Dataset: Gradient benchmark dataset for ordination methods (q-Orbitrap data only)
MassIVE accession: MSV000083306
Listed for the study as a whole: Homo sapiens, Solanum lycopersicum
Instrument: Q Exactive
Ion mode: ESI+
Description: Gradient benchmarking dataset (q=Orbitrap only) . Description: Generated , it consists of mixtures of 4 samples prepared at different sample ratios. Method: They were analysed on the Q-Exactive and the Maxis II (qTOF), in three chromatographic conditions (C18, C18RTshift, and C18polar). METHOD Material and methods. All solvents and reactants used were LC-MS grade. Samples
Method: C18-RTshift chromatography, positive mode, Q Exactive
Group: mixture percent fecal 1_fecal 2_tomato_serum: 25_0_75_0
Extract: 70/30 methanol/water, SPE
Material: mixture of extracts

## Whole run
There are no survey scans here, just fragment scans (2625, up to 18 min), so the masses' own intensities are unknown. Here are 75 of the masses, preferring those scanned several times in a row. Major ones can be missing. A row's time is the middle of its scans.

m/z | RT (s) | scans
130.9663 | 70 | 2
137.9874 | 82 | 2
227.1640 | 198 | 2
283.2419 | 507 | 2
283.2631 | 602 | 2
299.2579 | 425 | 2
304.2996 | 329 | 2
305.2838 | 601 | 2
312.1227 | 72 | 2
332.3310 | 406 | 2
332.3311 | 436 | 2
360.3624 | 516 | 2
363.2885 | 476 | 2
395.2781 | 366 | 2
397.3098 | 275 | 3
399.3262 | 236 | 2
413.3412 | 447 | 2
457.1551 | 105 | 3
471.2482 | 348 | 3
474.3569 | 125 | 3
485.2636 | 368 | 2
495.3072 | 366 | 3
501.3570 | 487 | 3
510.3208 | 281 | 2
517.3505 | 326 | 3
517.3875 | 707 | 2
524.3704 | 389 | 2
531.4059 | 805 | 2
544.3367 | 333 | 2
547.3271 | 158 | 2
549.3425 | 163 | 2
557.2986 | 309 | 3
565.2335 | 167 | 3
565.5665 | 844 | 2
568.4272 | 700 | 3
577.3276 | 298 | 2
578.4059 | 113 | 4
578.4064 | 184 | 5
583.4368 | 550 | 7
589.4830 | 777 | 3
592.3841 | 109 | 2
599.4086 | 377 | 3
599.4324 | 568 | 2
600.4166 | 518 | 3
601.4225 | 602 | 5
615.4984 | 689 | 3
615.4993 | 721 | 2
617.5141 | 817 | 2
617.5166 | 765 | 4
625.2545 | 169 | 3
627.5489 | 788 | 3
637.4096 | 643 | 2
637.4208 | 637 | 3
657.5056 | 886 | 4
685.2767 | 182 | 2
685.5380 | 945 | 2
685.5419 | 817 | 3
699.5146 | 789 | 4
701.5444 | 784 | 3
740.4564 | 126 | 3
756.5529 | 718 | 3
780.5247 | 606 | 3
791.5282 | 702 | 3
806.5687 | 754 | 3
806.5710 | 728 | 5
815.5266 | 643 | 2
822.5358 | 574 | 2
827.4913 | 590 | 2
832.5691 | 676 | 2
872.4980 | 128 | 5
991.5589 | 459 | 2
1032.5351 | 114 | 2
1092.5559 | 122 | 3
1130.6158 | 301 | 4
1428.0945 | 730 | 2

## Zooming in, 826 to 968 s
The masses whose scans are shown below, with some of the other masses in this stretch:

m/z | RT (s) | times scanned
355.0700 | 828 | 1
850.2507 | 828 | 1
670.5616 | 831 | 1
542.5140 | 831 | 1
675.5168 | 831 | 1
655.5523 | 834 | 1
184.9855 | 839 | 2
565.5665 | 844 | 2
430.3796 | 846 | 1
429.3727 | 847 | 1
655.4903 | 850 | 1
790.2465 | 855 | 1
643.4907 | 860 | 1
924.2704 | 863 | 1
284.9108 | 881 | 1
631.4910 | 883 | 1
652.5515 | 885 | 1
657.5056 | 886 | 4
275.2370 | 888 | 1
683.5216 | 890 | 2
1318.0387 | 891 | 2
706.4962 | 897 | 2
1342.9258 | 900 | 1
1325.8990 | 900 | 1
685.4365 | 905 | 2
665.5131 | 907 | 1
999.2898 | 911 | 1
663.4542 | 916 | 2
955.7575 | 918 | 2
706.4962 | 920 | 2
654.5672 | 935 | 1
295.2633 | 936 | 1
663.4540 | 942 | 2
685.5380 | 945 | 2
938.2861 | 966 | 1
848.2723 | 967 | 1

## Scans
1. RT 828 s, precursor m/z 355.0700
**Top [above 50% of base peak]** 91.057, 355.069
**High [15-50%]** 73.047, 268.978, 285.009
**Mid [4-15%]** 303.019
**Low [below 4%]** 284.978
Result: Likely siloxane background ion.

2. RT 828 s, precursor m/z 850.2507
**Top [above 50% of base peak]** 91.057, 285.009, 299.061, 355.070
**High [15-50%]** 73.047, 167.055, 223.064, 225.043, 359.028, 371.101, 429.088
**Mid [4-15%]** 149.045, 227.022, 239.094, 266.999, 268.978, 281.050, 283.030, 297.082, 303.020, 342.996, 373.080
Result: Likely siloxane background ion.

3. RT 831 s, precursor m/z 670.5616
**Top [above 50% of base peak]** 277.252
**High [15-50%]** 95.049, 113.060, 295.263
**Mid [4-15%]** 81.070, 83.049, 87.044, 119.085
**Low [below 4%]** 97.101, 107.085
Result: Level 4: C39H75NO7 | [M+H]+.
Annotated peaks: 295.263 = C19H35O2+; 277.252 = C19H33O+; 119.085 = C9H11+; 113.060 = C6H9O2+; 95.049 = C6H7O+; 87.044 = C4H7O2+; 83.049 = C5H7O+; 81.070 = C6H9+

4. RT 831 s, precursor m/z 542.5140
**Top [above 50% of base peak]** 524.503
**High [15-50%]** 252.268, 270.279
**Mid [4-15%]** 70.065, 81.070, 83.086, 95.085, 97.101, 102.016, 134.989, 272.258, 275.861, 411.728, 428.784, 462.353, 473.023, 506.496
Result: Ion C33H68NO4+, likely [M+H]+ of C33H67NO4; structure open. Class: Sphingolipids.
Annotated peaks: 524.503 = C33H66NO3+ (H2O lost); 272.258 = C16H34NO2+; 270.279 = C17H36NO+; 252.268 = C17H34N+; 97.101 = C7H13+; 95.085 = C7H11+; 83.086 = C6H11+; 81.070 = C6H9+; 70.065 = C4H8N+

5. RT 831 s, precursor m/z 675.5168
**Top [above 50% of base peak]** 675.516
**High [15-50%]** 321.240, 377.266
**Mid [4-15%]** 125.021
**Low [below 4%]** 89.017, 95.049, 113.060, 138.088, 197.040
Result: Fragments with one fitting formula: 113.060 C6H9O2+, 95.049 C6H7O+. Formula candidates: C39H72NaO7+, score 0.37. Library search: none.

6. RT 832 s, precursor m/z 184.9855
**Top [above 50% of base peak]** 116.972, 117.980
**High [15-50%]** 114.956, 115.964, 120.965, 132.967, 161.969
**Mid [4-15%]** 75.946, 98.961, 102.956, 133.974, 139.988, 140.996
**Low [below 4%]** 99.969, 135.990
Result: Likely inorganic or metal-containing ion.

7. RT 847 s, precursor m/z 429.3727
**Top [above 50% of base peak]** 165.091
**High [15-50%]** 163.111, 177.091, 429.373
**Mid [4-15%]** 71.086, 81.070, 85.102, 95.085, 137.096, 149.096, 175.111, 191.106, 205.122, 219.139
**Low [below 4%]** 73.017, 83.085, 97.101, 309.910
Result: Ion formula C29H49O2+; adduct and structure open. Class: Prenol lipids.
Annotated peaks: 429.373 = C29H49O2+ precursor; 219.139 = C14H19O2+; 205.122 = C13H17O2+; 191.106 = C12H15O2+; 177.091 = C11H13O2+; 175.111 = C12H15O+; 165.091 = C10H13O2+; 163.111 = C11H15O+; 149.096 = C10H13O+; 137.096 = C9H13O+; 95.085 = C7H11+; 85.102 = C6H13+; 81.070 = C6H9+; 71.086 = C5H11+

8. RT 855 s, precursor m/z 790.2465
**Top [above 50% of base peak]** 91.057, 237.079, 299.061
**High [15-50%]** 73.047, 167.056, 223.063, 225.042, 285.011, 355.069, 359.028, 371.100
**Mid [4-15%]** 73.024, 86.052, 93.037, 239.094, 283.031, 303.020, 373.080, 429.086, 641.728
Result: Likely siloxane background ion.

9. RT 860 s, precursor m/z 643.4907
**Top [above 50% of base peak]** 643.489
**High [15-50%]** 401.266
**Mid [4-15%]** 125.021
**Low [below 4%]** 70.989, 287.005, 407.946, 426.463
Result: Tentative composition C38H68NaO6+.
Annotated peaks: 643.489 = C38H68NaO6+ precursor; 401.266 = C23H38NaO4+; 125.021 = C4H6NaO3+

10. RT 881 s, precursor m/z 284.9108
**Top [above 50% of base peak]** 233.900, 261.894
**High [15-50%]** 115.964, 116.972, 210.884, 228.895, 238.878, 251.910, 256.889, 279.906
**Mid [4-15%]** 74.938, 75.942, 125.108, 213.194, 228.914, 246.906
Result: Likely inorganic or metal-containing ion.

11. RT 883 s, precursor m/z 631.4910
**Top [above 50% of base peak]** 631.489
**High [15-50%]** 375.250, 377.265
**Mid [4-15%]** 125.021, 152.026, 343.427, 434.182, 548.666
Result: Tentative composition C37H68NaO6+.
Annotated peaks: 631.489 = C37H68NaO6+ precursor; 377.265 = C21H38NaO4+; 375.250 = C21H36NaO4+; 125.021 = C4H6NaO3+

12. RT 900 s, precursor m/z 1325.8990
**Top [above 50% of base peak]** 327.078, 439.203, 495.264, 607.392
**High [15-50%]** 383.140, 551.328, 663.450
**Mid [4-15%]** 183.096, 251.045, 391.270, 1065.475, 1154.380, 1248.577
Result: Ion C84H127O8P2+, likely [2M+H]+ of C42H63O4P; structure open. Another ion of the same compound would help confirm this.
Annotated peaks: 439.203 = C26H32O4P+; 383.140 = C22H24O4P+; 327.078 = C18H16O4P+; 251.045 = C5H17O7P2+

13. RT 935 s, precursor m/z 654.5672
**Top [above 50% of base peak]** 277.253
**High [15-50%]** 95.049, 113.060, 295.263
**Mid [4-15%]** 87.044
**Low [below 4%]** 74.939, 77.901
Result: Tentative composition C39H76NO6+. Another ion of the same compound would help confirm this.
Annotated peaks: 295.263 = C19H35O2+; 277.253 = C19H33O+; 113.060 = C6H9O2+; 95.049 = C6H7O+; 87.044 = C4H7O2+

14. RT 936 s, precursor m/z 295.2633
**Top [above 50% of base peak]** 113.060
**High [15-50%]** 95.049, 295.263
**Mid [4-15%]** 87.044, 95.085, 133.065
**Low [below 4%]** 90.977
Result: Ion C19H35O2+, likely [M+H]+ of C19H34O2; structure open.
Annotated peaks: 295.263 = C19H35O2+ precursor; 113.060 = C6H9O2+; 95.085 = C7H11+; 95.049 = C6H7O+; 87.044 = C4H7O2+

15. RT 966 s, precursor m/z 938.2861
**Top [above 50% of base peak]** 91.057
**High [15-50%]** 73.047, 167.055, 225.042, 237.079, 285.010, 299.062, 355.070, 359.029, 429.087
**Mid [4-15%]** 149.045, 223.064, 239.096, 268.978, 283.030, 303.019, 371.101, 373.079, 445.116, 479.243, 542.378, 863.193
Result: Likely siloxane background ion.

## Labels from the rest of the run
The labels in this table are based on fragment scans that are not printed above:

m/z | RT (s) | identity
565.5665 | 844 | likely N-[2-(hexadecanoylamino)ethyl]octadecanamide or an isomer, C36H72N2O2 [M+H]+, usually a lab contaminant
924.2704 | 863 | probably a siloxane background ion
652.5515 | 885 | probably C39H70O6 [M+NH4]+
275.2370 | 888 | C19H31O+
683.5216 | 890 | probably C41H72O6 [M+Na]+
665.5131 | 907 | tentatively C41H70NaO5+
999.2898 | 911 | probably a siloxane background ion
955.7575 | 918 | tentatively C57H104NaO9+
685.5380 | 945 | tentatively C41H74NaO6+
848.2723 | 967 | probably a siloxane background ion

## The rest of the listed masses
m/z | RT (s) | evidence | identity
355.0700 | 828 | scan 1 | probably a siloxane background ion
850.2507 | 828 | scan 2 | probably a siloxane background ion
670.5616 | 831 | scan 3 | probably C39H75NO7 [M+H]+
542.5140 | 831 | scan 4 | probably C33H67NO4 [M+H]+
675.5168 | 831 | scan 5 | not assigned
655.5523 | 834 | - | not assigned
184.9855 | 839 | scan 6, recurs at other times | probably an inorganic or metal-containing ion (perhaps background, or a peak's tail)
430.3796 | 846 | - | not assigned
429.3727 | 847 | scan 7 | C29H49O2+
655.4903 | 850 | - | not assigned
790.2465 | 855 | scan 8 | probably a siloxane background ion
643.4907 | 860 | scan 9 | tentatively C38H68NaO6+
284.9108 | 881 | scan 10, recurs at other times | probably an inorganic or metal-containing ion (perhaps background, or a peak's tail)
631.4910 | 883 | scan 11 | tentatively C37H68NaO6+
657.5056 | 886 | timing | probably [M+Na]+ of the molecule that gives 652.5515 (C39H70O6)
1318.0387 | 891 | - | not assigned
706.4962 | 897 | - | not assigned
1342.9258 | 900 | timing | probably [2M+NH4]+ of the molecule that gives 1325.8990 (C42H63O4P)
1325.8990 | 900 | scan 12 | probably C42H63O4P [2M+H]+
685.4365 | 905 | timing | probably [M+Na]+ of the molecule that gives 1325.8990 (C42H63O4P)
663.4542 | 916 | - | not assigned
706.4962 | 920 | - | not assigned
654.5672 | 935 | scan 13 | tentatively C39H76NO6+
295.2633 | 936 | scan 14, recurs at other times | probably C19H34O2 [M+H]+ (perhaps background, or a peak's tail)
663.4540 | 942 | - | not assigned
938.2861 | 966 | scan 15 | probably a siloxane background ion

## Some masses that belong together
- At 885 s, 2 masses probably come from one molecule, C39H70O6: 652.5515 [M+NH4]+ and 657.5056 [M+Na]+.
- At 900 s, 3 masses probably come from one molecule, C42H63O4P: 1325.8990 [2M+H]+, 685.4365 [M+Na]+ and 1342.9258 [2M+NH4]+.